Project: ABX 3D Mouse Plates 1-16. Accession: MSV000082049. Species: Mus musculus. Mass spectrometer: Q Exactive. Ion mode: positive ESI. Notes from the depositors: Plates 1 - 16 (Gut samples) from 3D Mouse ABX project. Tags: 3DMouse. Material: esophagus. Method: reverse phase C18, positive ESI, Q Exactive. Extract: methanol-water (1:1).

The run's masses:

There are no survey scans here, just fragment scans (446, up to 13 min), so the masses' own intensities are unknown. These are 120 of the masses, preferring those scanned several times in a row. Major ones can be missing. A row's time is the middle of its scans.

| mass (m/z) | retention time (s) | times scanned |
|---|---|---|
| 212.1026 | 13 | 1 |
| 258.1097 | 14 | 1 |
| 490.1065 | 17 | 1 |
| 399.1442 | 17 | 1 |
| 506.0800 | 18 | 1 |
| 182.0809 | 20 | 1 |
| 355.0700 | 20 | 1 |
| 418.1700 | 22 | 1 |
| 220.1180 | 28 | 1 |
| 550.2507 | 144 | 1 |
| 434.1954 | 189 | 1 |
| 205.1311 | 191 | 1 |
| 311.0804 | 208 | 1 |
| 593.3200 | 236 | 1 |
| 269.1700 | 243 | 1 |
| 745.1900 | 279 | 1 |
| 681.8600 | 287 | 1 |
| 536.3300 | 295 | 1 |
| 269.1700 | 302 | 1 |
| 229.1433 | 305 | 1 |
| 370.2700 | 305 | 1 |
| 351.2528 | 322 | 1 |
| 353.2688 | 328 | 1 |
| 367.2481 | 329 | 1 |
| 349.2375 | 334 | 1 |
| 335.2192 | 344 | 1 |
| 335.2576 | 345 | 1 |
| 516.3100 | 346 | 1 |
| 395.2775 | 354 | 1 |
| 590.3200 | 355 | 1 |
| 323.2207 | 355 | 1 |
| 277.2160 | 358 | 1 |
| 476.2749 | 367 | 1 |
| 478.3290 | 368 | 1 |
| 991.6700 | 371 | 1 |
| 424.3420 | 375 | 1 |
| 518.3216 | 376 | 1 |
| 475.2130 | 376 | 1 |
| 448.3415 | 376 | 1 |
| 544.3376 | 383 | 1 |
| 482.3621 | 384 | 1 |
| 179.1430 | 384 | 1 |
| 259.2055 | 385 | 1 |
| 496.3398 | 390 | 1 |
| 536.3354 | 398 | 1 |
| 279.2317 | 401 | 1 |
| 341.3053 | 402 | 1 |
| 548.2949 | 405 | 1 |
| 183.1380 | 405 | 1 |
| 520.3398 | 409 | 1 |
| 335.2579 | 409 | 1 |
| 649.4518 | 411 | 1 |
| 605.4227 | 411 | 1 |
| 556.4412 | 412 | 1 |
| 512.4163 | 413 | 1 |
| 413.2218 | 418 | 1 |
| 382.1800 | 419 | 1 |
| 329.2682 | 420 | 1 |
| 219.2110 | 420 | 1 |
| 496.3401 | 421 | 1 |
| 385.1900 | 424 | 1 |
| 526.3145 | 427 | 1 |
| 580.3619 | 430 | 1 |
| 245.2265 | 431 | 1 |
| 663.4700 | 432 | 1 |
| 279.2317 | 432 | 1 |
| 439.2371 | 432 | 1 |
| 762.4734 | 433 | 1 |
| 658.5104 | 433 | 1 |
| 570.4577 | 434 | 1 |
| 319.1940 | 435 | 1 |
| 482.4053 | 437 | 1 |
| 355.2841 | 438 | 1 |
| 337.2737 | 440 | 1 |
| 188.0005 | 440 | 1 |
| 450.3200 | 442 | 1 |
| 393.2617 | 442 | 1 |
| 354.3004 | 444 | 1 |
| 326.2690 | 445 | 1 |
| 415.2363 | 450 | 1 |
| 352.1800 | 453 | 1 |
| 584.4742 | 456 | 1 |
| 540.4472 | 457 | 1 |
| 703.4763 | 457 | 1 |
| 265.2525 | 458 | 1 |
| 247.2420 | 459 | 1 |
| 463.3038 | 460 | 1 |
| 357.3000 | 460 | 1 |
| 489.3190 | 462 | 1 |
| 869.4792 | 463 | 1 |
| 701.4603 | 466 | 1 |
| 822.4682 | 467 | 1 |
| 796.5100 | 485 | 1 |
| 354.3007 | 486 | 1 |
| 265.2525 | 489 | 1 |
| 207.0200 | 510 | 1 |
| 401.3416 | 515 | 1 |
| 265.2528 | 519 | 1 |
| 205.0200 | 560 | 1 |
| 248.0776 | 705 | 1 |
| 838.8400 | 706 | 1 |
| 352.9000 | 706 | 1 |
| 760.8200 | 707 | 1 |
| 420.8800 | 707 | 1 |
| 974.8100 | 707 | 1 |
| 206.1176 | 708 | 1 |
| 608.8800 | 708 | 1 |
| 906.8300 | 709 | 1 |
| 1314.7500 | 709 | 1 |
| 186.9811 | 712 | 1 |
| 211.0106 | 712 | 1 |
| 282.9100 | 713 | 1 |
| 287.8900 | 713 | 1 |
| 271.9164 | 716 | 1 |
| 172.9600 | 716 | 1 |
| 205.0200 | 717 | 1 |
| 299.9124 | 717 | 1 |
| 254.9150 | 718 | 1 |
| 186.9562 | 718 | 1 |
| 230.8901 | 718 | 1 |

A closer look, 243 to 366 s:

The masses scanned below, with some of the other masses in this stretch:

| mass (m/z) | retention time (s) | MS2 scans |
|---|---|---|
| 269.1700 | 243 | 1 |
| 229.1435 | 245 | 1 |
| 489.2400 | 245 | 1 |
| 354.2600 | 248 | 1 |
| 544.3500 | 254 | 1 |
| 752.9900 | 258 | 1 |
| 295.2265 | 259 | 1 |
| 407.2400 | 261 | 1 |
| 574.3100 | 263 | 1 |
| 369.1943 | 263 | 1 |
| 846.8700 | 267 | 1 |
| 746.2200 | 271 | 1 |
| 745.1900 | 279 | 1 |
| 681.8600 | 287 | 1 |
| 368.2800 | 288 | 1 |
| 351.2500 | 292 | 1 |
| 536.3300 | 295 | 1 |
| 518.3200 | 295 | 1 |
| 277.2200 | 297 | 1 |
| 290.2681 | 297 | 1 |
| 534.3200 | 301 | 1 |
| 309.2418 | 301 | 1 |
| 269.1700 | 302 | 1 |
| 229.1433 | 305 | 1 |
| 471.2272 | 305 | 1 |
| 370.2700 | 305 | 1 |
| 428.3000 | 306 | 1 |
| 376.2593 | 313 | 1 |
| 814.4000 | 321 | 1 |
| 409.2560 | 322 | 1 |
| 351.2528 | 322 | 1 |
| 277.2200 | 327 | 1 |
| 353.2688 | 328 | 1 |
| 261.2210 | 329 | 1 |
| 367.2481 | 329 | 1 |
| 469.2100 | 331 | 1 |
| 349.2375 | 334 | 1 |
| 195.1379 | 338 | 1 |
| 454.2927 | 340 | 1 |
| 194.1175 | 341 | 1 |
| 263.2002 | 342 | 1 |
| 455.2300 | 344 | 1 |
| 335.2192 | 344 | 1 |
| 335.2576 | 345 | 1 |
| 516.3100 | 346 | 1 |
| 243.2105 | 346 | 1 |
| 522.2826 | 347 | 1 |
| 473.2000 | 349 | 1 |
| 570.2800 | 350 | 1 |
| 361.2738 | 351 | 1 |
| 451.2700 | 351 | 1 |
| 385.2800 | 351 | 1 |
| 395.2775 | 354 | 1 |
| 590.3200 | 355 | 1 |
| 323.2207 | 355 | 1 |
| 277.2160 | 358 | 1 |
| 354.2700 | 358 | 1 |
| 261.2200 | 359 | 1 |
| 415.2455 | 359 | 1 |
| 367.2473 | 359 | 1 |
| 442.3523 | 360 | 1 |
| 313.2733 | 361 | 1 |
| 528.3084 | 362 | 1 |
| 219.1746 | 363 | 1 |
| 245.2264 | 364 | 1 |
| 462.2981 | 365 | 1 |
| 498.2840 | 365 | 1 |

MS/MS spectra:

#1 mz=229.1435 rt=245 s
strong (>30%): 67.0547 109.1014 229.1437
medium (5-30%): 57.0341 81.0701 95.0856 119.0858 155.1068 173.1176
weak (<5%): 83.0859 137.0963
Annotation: Ion C12H21O4+, likely [M+H]+ of C12H20O4; structure open. (p = 0.96).
Fragment ions:
m/z 57.0341 C3H5O+ (loss of C9H16O3)
m/z 67.0547 C5H7+ (loss of C7H14O4)
m/z 81.0701 C6H9+ (loss of C6H12O4)
m/z 83.0859 C6H11+ (loss of C6H10O4)
m/z 95.0856 C7H11+ (loss of C5H10O4)
m/z 109.1014 C8H13+ (loss of C4H8O4)
m/z 119.0858 C9H11+
m/z 137.0963 C9H13O+ (loss of C3H8O3)
m/z 155.1068 C9H15O2+ (loss of C3H6O2)
m/z 173.1176 C9H17O3+ (loss of C3H4O)
m/z 229.1437 C12H21O4+ (precursor)

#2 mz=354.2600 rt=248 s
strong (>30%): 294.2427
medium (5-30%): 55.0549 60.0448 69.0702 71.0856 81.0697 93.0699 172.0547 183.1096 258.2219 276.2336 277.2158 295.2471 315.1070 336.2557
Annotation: Low-mass fragments fit 93.0699 C7H9+, 81.0697 C6H9+, 71.0856 C5H11+, 69.0702 C5H9+, 60.0448 C2H6NO+, 55.0549 C4H7+.

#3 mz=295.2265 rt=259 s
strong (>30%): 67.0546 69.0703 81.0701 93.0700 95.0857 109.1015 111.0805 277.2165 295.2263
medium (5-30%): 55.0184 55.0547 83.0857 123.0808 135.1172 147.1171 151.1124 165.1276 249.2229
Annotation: Composition C18H31O3+; not identified further. (p = 1.00).
Fragment ions:
m/z 55.0184 C3H3O+
m/z 55.0547 C4H7+
m/z 67.0546 C5H7+
m/z 69.0703 C5H9+
m/z 81.0701 C6H9+
m/z 83.0857 C6H11+
m/z 93.0700 C7H9+
m/z 95.0857 C7H11+
m/z 109.1015 C8H13+ (loss of C10H18O3)
m/z 111.0805 C7H11O+ (loss of C11H20O2)
m/z 123.0808 C8H11O+ (loss of C10H20O2)
m/z 135.1172 C10H15+ (loss of C8H16O3)
m/z 147.1171 C11H15+ (loss of C7H16O3)
m/z 151.1124 C10H15O+ (loss of C8H16O2)
m/z 165.1276 C11H17O+ (loss of C7H14O2)
m/z 249.2229 C17H29O+ (loss of CH2O2)
m/z 277.2165 C18H29O2+ (loss of H2O)
m/z 295.2263 C18H31O3+ (precursor)

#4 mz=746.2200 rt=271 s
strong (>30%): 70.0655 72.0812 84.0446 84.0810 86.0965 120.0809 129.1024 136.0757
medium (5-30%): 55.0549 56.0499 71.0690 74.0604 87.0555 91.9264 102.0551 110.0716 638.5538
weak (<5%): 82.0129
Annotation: Formula candidates: C25H40N5O21+, score 0.29. Low-mass fragments fit 129.1024 C6H13N2O+, 120.0809 C8H10N+, 102.0551 C4H8NO2+, 87.0555 C3H7N2O+, 86.0965 C5H12N+, 84.0810 C5H10N+, 84.0446 C4H6NO+, 74.0604 C3H8NO+, 72.0812 C4H10N+, 70.0655 C4H8N+, 56.0499 C3H6N+, 55.0549 C4H7+. Possible markers: 120.0809 (phenylalanine immonium), 86.0965 (leucine or isoleucine immonium), 84.0810 (lysine or pipecolate immonium).

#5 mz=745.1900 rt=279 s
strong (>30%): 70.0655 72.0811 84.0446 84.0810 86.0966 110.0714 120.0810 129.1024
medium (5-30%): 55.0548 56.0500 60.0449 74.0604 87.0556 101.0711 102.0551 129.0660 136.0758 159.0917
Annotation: Low-mass fragments fit 159.0917 C10H11N2+, 129.1024 C6H13N2O+, 129.0660 C5H9N2O2+, 120.0810 C8H10N+, 110.0714 C5H8N3+, 102.0551 C4H8NO2+, 101.0711 C4H9N2O+, 87.0556 C3H7N2O+, 86.0966 C5H12N+, 84.0810 C5H10N+, 84.0446 C4H6NO+, 74.0604 C3H8NO+, 72.0811 C4H10N+, 70.0655 C4H8N+, 60.0449 C2H6NO+, 56.0500 C3H6N+, 55.0548 C4H7+. Possible markers: 120.0810 (phenylalanine immonium), 110.0714 (histidine immonium), 86.0966 (leucine or isoleucine immonium).

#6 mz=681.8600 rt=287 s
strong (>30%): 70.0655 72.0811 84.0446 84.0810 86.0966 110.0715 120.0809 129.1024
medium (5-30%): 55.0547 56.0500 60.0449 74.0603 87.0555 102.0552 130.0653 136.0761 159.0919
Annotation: Low-mass fragments fit 159.0919 C10H11N2+, 136.0761 C8H10NO+, 130.0653 C9H8N+, 129.1024 C6H13N2O+, 120.0809 C8H10N+, 110.0715 C5H8N3+, 102.0552 C4H8NO2+, 87.0555 C3H7N2O+, 86.0966 C5H12N+, 84.0810 C5H10N+, 84.0446 C4H6NO+, 74.0603 C3H8NO+, 72.0811 C4H10N+, 70.0655 C4H8N+, 60.0449 C2H6NO+, 56.0500 C3H6N+, 55.0547 C4H7+. Possible markers: 136.0761 (tyrosine immonium), 120.0809 (phenylalanine immonium), 110.0715 (histidine immonium).

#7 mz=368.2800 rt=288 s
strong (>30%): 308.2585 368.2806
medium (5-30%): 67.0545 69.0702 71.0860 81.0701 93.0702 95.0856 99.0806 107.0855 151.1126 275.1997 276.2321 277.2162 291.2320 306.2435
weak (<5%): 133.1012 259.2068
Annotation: Composition C21H38NO4+; not identified further. (p = 1.00).
Fragment ions:
m/z 67.0545 C5H7+
m/z 69.0702 C5H9+
m/z 71.0860 C5H11+
m/z 81.0701 C6H9+
m/z 93.0702 C7H9+
m/z 95.0856 C7H11+
m/z 99.0806 C6H11O+
m/z 107.0855 C8H11+
m/z 133.1012 C10H13+
m/z 151.1126 C10H15O+
m/z 259.2068 C18H27O+
m/z 275.1997 C18H27O2+
m/z 276.2321 C18H30NO+ (loss of C3H8O3)
m/z 277.2162 C18H29O2+ (loss of C3H9NO2)
m/z 291.2320 C19H31O2+ (loss of C2H7NO2)
m/z 306.2435 C19H32NO2+ (loss of C2H6O2)
m/z 308.2585 C19H34NO2+ (loss of C2H4O2)
m/z 368.2806 C21H38NO4+ (precursor)

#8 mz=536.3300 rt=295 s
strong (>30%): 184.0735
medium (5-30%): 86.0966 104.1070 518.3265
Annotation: Low-mass fragments fit 104.1070 C5H14NO+, 86.0966 C5H12N+.

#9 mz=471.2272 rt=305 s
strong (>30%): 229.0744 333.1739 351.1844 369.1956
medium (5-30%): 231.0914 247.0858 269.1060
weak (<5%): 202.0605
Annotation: Formula candidates: C29H31N2O4+, score 0.47.

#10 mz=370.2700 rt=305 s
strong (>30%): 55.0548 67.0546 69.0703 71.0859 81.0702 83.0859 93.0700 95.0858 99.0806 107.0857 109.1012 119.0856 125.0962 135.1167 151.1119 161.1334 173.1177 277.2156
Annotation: Ion C19H36N3O4+; neutral C19H35N3O4, RDBE 4; structure open.
Fragment ions:
m/z 55.0548 C4H7+
m/z 67.0546 C5H7+
m/z 69.0703 C5H9+
m/z 71.0859 C5H11+
m/z 81.0702 C6H9+
m/z 83.0859 C6H11+
m/z 93.0700 C7H9+
m/z 95.0858 C7H11+
m/z 99.0806 C6H11O+
m/z 107.0857 C8H11+
m/z 109.1012 C8H13+
m/z 119.0856 C9H11+
m/z 125.0962 C8H13O+
m/z 135.1167 C10H15+
m/z 151.1119 C10H15O+
m/z 161.1334 C12H17+
m/z 173.1177 C9H17O3+ (loss of C10H19N3O)

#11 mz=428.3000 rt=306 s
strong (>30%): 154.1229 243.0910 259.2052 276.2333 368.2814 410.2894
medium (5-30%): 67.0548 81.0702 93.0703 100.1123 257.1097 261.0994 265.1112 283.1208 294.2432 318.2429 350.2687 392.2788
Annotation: Tentative composition C23H42NO6+. (p = 0.54).
Fragment ions:
m/z 67.0548 C5H7+
m/z 81.0702 C6H9+
m/z 93.0703 C7H9+
m/z 100.1123 C6H14N+
m/z 154.1229 C9H16NO+
m/z 276.2333 C18H30NO+ (loss of C5H12O5)
m/z 294.2432 C18H32NO2+ (loss of C5H10O4)
m/z 318.2429 C20H32NO2+
m/z 350.2687 C21H36NO3+ (loss of C2H6O3)
m/z 368.2814 C21H38NO4+ (loss of C2H4O2)
m/z 392.2788 C23H38NO4+ (loss of 2 H2O)
m/z 410.2894 C23H40NO5+ (loss of H2O)

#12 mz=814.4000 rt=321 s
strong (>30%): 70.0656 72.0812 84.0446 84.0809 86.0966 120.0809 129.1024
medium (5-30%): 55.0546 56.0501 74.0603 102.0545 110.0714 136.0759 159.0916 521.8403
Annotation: Low-mass fragments fit 159.0916 C10H11N2+, 136.0759 C8H10NO+, 129.1024 C6H13N2O+, 120.0809 C8H10N+, 110.0714 C5H8N3+, 102.0545 C4H8NO2+, 86.0966 C5H12N+, 84.0809 C5H10N+, 84.0446 C4H6NO+, 74.0603 C3H8NO+, 72.0812 C4H10N+, 70.0656 C4H8N+, 56.0501 C3H6N+, 55.0546 C4H7+. Possible markers: 120.0809 (phenylalanine immonium), 110.0714 (histidine immonium), 86.0966 (leucine or isoleucine immonium).

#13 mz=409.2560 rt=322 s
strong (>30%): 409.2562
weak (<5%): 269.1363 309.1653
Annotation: Tentative composition C21H38NaO6+. Another ion of the same compound would help confirm this. (p = 0.71).
Fragment ions:
m/z 269.1363 C12H22NaO5+ (loss of C9H16O)
m/z 409.2562 C21H38NaO6+ (precursor)

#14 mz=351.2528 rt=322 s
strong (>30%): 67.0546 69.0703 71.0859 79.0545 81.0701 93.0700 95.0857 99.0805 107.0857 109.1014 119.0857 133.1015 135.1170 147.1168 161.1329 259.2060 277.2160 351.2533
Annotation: Composition C21H35O4+; not identified further. (p = 1.00).
Fragment ions:
m/z 67.0546 C5H7+
m/z 69.0703 C5H9+
m/z 71.0859 C5H11+
m/z 79.0545 C6H7+
m/z 81.0701 C6H9+
m/z 93.0700 C7H9+
m/z 95.0857 C7H11+
m/z 99.0805 C6H11O+
m/z 107.0857 C8H11+
m/z 109.1014 C8H13+
m/z 119.0857 C9H11+
m/z 133.1015 C10H13+
m/z 135.1170 C10H15+
m/z 147.1168 C11H15+
m/z 161.1329 C12H17+ (loss of C9H18O4)
m/z 259.2060 C18H27O+ (loss of C3H8O3)
m/z 277.2160 C18H29O2+ (loss of C3H6O2)
m/z 351.2533 C21H35O4+ (precursor)

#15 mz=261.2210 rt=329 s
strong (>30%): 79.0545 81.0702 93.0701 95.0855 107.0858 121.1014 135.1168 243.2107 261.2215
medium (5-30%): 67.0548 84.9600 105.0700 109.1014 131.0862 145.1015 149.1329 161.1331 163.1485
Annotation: Composition C18H29O+; not identified further. (p = 1.00).
Fragment ions:
m/z 67.0548 C5H7+ (loss of C13H22O)
m/z 79.0545 C6H7+ (loss of C12H22O)
m/z 81.0702 C6H9+ (loss of C12H20O)
m/z 93.0701 C7H9+ (loss of C11H20O)
m/z 95.0855 C7H11+ (loss of C11H18O)
m/z 105.0700 C8H9+ (loss of C10H20O)
m/z 107.0858 C8H11+ (loss of C10H18O)
m/z 109.1014 C8H13+ (loss of C10H16O)
m/z 121.1014 C9H13+ (loss of C9H16O)
m/z 131.0862 C10H11+ (loss of C8H18O)
m/z 135.1168 C10H15+ (loss of C8H14O)
m/z 145.1015 C11H13+ (loss of C7H16O)
m/z 149.1329 C11H17+ (loss of C7H12O)
m/z 161.1331 C12H17+ (loss of C6H12O)
m/z 163.1485 C12H19+ (loss of C6H10O)
m/z 243.2107 C18H27+ (loss of H2O)
m/z 261.2215 C18H29O+ (precursor)

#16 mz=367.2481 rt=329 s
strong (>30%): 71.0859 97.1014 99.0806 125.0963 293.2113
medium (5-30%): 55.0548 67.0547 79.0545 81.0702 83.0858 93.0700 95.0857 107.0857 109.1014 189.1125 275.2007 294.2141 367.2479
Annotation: Composition C21H35O5+; not identified further. (p = 0.96).
Fragment ions:
m/z 55.0548 C4H7+
m/z 67.0547 C5H7+
m/z 71.0859 C5H11+
m/z 79.0545 C6H7+
m/z 81.0702 C6H9+
m/z 83.0858 C6H11+
m/z 93.0700 C7H9+
m/z 95.0857 C7H11+
m/z 97.1014 C7H13+
m/z 99.0806 C6H11O+
m/z 107.0857 C8H11+
m/z 109.1014 C8H13+
m/z 125.0963 C8H13O+
m/z 189.1125 C9H17O4+ (loss of C12H18O)
m/z 275.2007 C18H27O2+ (loss of C3H8O3)
m/z 293.2113 C18H29O3+ (loss of C3H6O2)
m/z 367.2479 C21H35O5+ (precursor)

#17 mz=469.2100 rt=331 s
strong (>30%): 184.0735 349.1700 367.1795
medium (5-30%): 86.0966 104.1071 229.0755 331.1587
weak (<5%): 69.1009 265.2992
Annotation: Low-mass fragments fit 104.1071 C5H14NO+, 86.0966 C5H12N+. Possible markers: 104.1071 (choline).

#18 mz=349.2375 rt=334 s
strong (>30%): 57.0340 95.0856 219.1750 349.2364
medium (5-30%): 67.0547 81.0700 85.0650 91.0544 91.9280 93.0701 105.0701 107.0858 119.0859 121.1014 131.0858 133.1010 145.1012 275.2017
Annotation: Composition C21H33O4+; not identified further. (p = 0.98).
Fragment ions:
m/z 57.0340 C3H5O+
m/z 67.0547 C5H7+
m/z 81.0700 C6H9+
m/z 85.0650 C5H9O+
m/z 91.0544 C7H7+
m/z 93.0701 C7H9+
m/z 95.0856 C7H11+
m/z 105.0701 C8H9+
m/z 107.0858 C8H11+
m/z 119.0859 C9H11+
m/z 121.1014 C9H13+
m/z 131.0858 C10H11+
m/z 133.1010 C10H13+
m/z 145.1012 C11H13+
m/z 219.1750 C15H23O+ (loss of C6H10O3)
m/z 275.2017 C18H27O2+ (loss of C3H6O2)
m/z 349.2364 C21H33O4+ (precursor)

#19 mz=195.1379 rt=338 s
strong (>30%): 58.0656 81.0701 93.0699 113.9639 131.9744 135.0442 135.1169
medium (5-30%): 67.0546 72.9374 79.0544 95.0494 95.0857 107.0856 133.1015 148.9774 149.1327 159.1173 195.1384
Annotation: Composition C12H19O2+; not identified further. (p = 1.00).
Fragment ions:
m/z 67.0546 C5H7+ (loss of C7H12O2)
m/z 79.0544 C6H7+ (loss of C6H12O2)
m/z 81.0701 C6H9+ (loss of C6H10O2)
m/z 93.0699 C7H9+ (loss of C5H10O2)
m/z 95.0494 C6H7O+ (loss of C6H12O)
m/z 95.0857 C7H11+ (loss of C5H8O2)
m/z 107.0856 C8H11+ (loss of C4H8O2)
m/z 133.1015 C10H13+ (loss of C2H6O2)
m/z 135.1169 C10H15+ (loss of C2H4O2)
m/z 149.1327 C11H17+ (loss of CH2O2)
m/z 159.1173 C12H15+ (loss of 2 H2O)
m/z 195.1384 C12H19O2+ (precursor)

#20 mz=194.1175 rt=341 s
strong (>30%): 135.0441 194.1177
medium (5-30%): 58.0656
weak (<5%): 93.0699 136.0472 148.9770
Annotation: Composition C11H16NO2+; not identified further. (p = 1.00).
Fragment ions:
m/z 58.0656 C3H8N+ (loss of C8H8O2)
m/z 93.0699 C7H9+ (loss of C4H7NO2)
m/z 135.0441 C8H7O2+ (loss of C3H9N)
m/z 194.1177 C11H16NO2+ (precursor)

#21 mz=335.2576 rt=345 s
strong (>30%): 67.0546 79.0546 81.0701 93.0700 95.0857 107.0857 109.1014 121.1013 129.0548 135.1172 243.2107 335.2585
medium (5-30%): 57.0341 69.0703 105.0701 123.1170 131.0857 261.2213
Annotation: Composition C21H35O3+; not identified further. (p = 1.00).
Fragment ions:
m/z 57.0341 C3H5O+
m/z 67.0546 C5H7+
m/z 69.0703 C5H9+
m/z 79.0546 C6H7+
m/z 81.0701 C6H9+
m/z 93.0700 C7H9+
m/z 95.0857 C7H11+
m/z 105.0701 C8H9+
m/z 107.0857 C8H11+
m/z 109.1014 C8H13+
m/z 121.1013 C9H13+
m/z 123.1170 C9H15+
m/z 129.0548 C6H9O3+
m/z 131.0857 C10H11+
m/z 135.1172 C10H15+
m/z 243.2107 C18H27+ (loss of C3H8O3)
m/z 261.2213 C18H29O+ (loss of C3H6O2)
m/z 335.2585 C21H35O3+ (precursor)

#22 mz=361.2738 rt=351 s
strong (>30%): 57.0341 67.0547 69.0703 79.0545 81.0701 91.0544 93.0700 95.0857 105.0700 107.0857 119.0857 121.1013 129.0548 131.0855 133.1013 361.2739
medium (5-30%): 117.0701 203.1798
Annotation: Composition C23H37O3+; not identified further. (p = 1.00).
Fragment ions:
m/z 57.0341 C3H5O+
m/z 67.0547 C5H7+
m/z 69.0703 C5H9+
m/z 79.0545 C6H7+
m/z 81.0701 C6H9+
m/z 91.0544 C7H7+
m/z 93.0700 C7H9+
m/z 95.0857 C7H11+
m/z 105.0700 C8H9+
m/z 107.0857 C8H11+
m/z 117.0701 C9H9+
m/z 119.0857 C9H11+
m/z 121.1013 C9H13+
m/z 129.0548 C6H9O3+
m/z 131.0855 C10H11+
m/z 133.1013 C10H13+
m/z 203.1798 C15H23+ (loss of C8H14O3)
m/z 361.2739 C23H37O3+ (precursor)

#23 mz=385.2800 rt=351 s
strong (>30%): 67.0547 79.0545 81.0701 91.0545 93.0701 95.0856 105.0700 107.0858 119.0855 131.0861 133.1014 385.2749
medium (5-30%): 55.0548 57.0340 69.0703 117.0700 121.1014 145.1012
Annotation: Formula candidates: C19H37N4O4+, score 0.27. Low-mass fragments fit 145.1012 C11H13+, 133.1014 C10H13+, 131.0861 C10H11+, 121.1014 C9H13+, 119.0855 C9H11+, 117.0700 C9H9+, 107.0858 C8H11+, 105.0700 C8H9+, 95.0856 C7H11+, 93.0701 C7H9+, 91.0545 C7H7+, 81.0701 C6H9+, 79.0545 C6H7+, 69.0703 C5H9+, 67.0547 C5H7+, 57.0340 C3H5O+, 55.0548 C4H7+. Possible markers: 91.0545 (benzyl or tropylium).

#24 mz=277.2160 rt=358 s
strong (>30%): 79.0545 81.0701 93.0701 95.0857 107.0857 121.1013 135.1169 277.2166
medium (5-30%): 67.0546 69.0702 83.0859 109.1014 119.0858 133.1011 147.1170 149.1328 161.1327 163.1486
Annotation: Composition C18H29O2+; not identified further. (p = 1.00).
Fragment ions:
m/z 67.0546 C5H7+
m/z 69.0702 C5H9+
m/z 79.0545 C6H7+ (loss of C12H22O2)
m/z 81.0701 C6H9+ (loss of C12H20O2)
m/z 83.0859 C6H11+ (loss of C12H18O2)
m/z 93.0701 C7H9+ (loss of C11H20O2)
m/z 95.0857 C7H11+ (loss of C11H18O2)
m/z 107.0857 C8H11+ (loss of C10H18O2)
m/z 109.1014 C8H13+ (loss of C10H16O2)
m/z 119.0858 C9H11+ (loss of C9H18O2)
m/z 121.1013 C9H13+ (loss of C9H16O2)
m/z 133.1011 C10H13+ (loss of C8H16O2)
m/z 135.1169 C10H15+ (loss of C8H14O2)
m/z 147.1170 C11H15+ (loss of C7H14O2)
m/z 149.1328 C11H17+ (loss of C7H12O2)
m/z 161.1327 C12H17+ (loss of C6H12O2)
m/z 163.1486 C12H19+ (loss of C6H10O2)
m/z 277.2166 C18H29O2+ (precursor)

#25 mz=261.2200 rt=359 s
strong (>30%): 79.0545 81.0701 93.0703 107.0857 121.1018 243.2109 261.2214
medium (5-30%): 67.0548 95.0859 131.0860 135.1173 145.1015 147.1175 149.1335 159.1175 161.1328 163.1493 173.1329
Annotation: Composition C18H29O+; not identified further. (p = 1.00).
Fragment ions:
m/z 67.0548 C5H7+ (loss of C13H22O)
m/z 79.0545 C6H7+ (loss of C12H22O)
m/z 81.0701 C6H9+ (loss of C12H20O)
m/z 93.0703 C7H9+ (loss of C11H20O)
m/z 95.0859 C7H11+ (loss of C11H18O)
m/z 107.0857 C8H11+ (loss of C10H18O)
m/z 121.1018 C9H13+ (loss of C9H16O)
m/z 131.0860 C10H11+ (loss of C8H18O)
m/z 135.1173 C10H15+ (loss of C8H14O)
m/z 145.1015 C11H13+ (loss of C7H16O)
m/z 147.1175 C11H15+ (loss of C7H14O)
m/z 149.1335 C11H17+ (loss of C7H12O)
m/z 159.1175 C12H15+ (loss of C6H14O)
m/z 161.1328 C12H17+ (loss of C6H12O)
m/z 163.1493 C12H19+ (loss of C6H10O)
m/z 173.1329 C13H17+ (loss of C5H12O)
m/z 243.2109 C18H27+ (loss of H2O)
m/z 261.2214 C18H29O+ (precursor)

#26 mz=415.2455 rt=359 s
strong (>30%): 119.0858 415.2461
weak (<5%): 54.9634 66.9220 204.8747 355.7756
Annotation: Formula candidates: C18H40O8P+, score 0.09. Low-mass fragments fit 119.0858 C9H11+.

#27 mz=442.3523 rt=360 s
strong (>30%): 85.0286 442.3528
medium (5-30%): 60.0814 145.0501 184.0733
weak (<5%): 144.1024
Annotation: Level 3: CAR 18:1;O | C25H47NO5 | [M+H]+. Only the carbons, unsaturation and extra oxygens of the chain are known.
Fragment ions:
m/z 60.0814 C3H10N+
m/z 85.0286 C4H5O2+
m/z 144.1024 C7H14NO2+
m/z 145.0501 C6H9O4+
m/z 442.3528 C25H48NO5+ (precursor)

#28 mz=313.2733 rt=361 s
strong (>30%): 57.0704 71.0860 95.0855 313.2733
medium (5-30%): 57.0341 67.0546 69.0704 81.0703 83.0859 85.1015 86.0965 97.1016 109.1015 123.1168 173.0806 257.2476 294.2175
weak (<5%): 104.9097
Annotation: Composition C19H37O3+; not identified further. (p = 1.00). Likely class: Glycerolipids.
Fragment ions:
m/z 57.0341 C3H5O+
m/z 57.0704 C4H9+
m/z 67.0546 C5H7+
m/z 69.0704 C5H9+
m/z 71.0860 C5H11+
m/z 81.0703 C6H9+
m/z 83.0859 C6H11+
m/z 85.1015 C6H13+
m/z 95.0855 C7H11+
m/z 97.1016 C7H13+
m/z 109.1015 C8H13+
m/z 123.1168 C9H15+ (loss of C10H22O3)
m/z 257.2476 C16H33O2+ (loss of C3H4O)
m/z 313.2733 C19H37O3+ (precursor)

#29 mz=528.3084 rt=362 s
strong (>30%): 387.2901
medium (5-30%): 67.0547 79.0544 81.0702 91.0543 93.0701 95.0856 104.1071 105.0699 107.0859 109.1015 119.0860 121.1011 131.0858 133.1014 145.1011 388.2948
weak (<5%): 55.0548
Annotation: Fragments are those of a lysophosphatidylethanolamine. Mass fits LPE 22:5, C27H46NO7P, as [M+H]+.
Fragment ions:
m/z 55.0548 C4H7+
m/z 67.0547 C5H7+
m/z 79.0544 C6H7+
m/z 81.0702 C6H9+
m/z 91.0543 C7H7+
m/z 93.0701 C7H9+
m/z 95.0856 C7H11+
m/z 105.0699 C8H9+
m/z 107.0859 C8H11+
m/z 109.1015 C8H13+
m/z 119.0860 C9H11+
m/z 121.1011 C9H13+
m/z 131.0858 C10H11+
m/z 133.1014 C10H13+
m/z 145.1011 C11H13+
m/z 387.2901 C25H39O3+ (loss of C2H8NO4P)

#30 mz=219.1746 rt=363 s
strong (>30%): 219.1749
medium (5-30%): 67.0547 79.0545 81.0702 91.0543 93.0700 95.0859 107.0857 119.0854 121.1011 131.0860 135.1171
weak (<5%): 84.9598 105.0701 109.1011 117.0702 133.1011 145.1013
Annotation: Composition C15H23O+; not identified further. (p = 1.00).
Fragment ions:
m/z 67.0547 C5H7+ (loss of C10H16O)
m/z 79.0545 C6H7+ (loss of C9H16O)
m/z 81.0702 C6H9+ (loss of C9H14O)
m/z 91.0543 C7H7+ (loss of C8H16O)
m/z 93.0700 C7H9+ (loss of C8H14O)
m/z 95.0859 C7H11+ (loss of C8H12O)
m/z 105.0701 C8H9+ (loss of C7H14O)
m/z 107.0857 C8H11+ (loss of C7H12O)
m/z 109.1011 C8H13+ (loss of C7H10O)
m/z 117.0702 C9H9+ (loss of C6H14O)
m/z 119.0854 C9H11+ (loss of C6H12O)
m/z 121.1011 C9H13+ (loss of C6H10O)
m/z 131.0860 C10H11+ (loss of C5H12O)
m/z 133.1011 C10H13+ (loss of C5H10O)
m/z 135.1171 C10H15+ (loss of C5H8O)
m/z 145.1013 C11H13+ (loss of C4H10O)
m/z 219.1749 C15H23O+ (precursor)

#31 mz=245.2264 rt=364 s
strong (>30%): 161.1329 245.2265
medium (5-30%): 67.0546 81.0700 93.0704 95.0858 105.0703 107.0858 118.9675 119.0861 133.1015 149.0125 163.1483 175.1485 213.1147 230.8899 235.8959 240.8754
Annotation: Composition C18H29+; not identified further. (p = 1.00).
Fragment ions:
m/z 67.0546 C5H7+ (loss of C13H22)
m/z 81.0700 C6H9+ (loss of C12H20)
m/z 93.0704 C7H9+ (loss of C11H20)
m/z 95.0858 C7H11+ (loss of C11H18)
m/z 105.0703 C8H9+ (loss of C10H20)
m/z 107.0858 C8H11+ (loss of C10H18)
m/z 119.0861 C9H11+ (loss of C9H18)
m/z 133.1015 C10H13+ (loss of C8H16)
m/z 161.1329 C12H17+ (loss of C6H12)
m/z 163.1483 C12H19+ (loss of C6H10)
m/z 175.1485 C13H19+ (loss of C5H10)
m/z 245.2265 C18H29+ (precursor)
Structure candidates for C18H30O [M+H-H2O]+, most likely first:
octadeca-7,9,12,15-tetraen-6-ol, CCC=CCC=CCC=CC=CC(O)CCCCC, p=0.15
octadeca-4,6,9,12-tetraen-3-ol, CCCCCC=CCC=CCC=CC=CC(O)CC, p=0.05
octadeca-3,5,9,12-tetraen-7-ol, CCC=CC=CC(O)CC=CCC=CCCCCC, p=0.05
not listed, p=0.75

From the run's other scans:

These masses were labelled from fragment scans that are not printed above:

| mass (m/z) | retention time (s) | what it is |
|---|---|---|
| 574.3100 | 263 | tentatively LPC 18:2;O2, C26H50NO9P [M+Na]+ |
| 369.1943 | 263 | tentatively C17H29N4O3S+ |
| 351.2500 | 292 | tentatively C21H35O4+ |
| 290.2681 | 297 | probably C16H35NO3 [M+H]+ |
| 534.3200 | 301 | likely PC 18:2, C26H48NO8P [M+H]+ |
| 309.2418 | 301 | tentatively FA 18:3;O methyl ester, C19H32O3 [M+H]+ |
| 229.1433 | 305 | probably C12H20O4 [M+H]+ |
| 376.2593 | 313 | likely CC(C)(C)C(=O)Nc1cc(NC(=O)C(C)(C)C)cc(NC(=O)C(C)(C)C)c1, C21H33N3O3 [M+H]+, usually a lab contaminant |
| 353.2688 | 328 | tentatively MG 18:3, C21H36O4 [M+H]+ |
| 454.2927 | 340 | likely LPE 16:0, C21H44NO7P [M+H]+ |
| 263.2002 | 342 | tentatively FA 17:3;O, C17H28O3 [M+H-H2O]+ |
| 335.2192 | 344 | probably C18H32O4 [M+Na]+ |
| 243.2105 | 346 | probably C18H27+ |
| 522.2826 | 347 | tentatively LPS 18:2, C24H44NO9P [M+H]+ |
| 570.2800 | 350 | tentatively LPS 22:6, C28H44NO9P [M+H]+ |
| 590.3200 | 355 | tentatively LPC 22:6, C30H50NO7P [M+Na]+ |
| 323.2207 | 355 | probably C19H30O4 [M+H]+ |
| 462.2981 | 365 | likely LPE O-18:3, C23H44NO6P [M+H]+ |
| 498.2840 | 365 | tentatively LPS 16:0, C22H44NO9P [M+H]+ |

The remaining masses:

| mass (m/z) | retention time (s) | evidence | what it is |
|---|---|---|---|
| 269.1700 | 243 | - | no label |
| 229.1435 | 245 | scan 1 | probably C12H20O4 [M+H]+ |
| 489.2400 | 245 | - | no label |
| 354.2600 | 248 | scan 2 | no label |
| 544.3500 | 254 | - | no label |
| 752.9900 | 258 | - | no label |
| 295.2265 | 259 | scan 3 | C18H31O3+ |
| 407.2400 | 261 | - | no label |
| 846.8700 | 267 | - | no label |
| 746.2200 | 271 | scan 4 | no label |
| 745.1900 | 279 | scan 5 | no label |
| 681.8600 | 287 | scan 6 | no label |
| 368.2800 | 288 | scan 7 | C21H38NO4+ |
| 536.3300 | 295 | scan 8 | no label |
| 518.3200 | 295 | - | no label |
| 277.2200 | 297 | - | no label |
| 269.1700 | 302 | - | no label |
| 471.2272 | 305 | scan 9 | no label |
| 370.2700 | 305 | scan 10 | C19H36N3O4+ |
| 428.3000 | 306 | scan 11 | tentatively C23H42NO6+ |
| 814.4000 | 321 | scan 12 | no label |
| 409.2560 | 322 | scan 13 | tentatively C21H38NaO6+ |
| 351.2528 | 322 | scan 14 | C21H35O4+ |
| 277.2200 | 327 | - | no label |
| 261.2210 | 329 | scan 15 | C18H29O+ |
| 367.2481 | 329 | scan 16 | C21H35O5+ |
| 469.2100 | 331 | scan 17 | no label |
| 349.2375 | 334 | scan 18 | C21H33O4+ |
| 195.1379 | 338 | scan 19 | C12H19O2+ |
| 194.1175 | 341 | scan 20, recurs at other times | C11H16NO2+ (perhaps background, or a peak's tail) |
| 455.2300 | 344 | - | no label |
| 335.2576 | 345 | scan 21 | C21H35O3+ |
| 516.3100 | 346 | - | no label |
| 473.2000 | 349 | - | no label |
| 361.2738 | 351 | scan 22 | C23H37O3+ |
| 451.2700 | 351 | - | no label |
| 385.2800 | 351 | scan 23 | no label |
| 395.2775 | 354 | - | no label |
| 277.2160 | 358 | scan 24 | C18H29O2+ |
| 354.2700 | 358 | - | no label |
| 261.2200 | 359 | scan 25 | C18H29O+ |
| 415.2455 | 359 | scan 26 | no label |
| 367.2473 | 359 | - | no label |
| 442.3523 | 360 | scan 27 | CAR 18:1;O, C25H47NO5 [M+H]+ |
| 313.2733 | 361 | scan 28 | C19H37O3+ |
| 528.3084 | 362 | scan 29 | LPE 22:5, C27H46NO7P [M+H]+ |
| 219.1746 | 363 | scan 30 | C15H23O+ |
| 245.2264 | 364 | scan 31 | C18H29+ |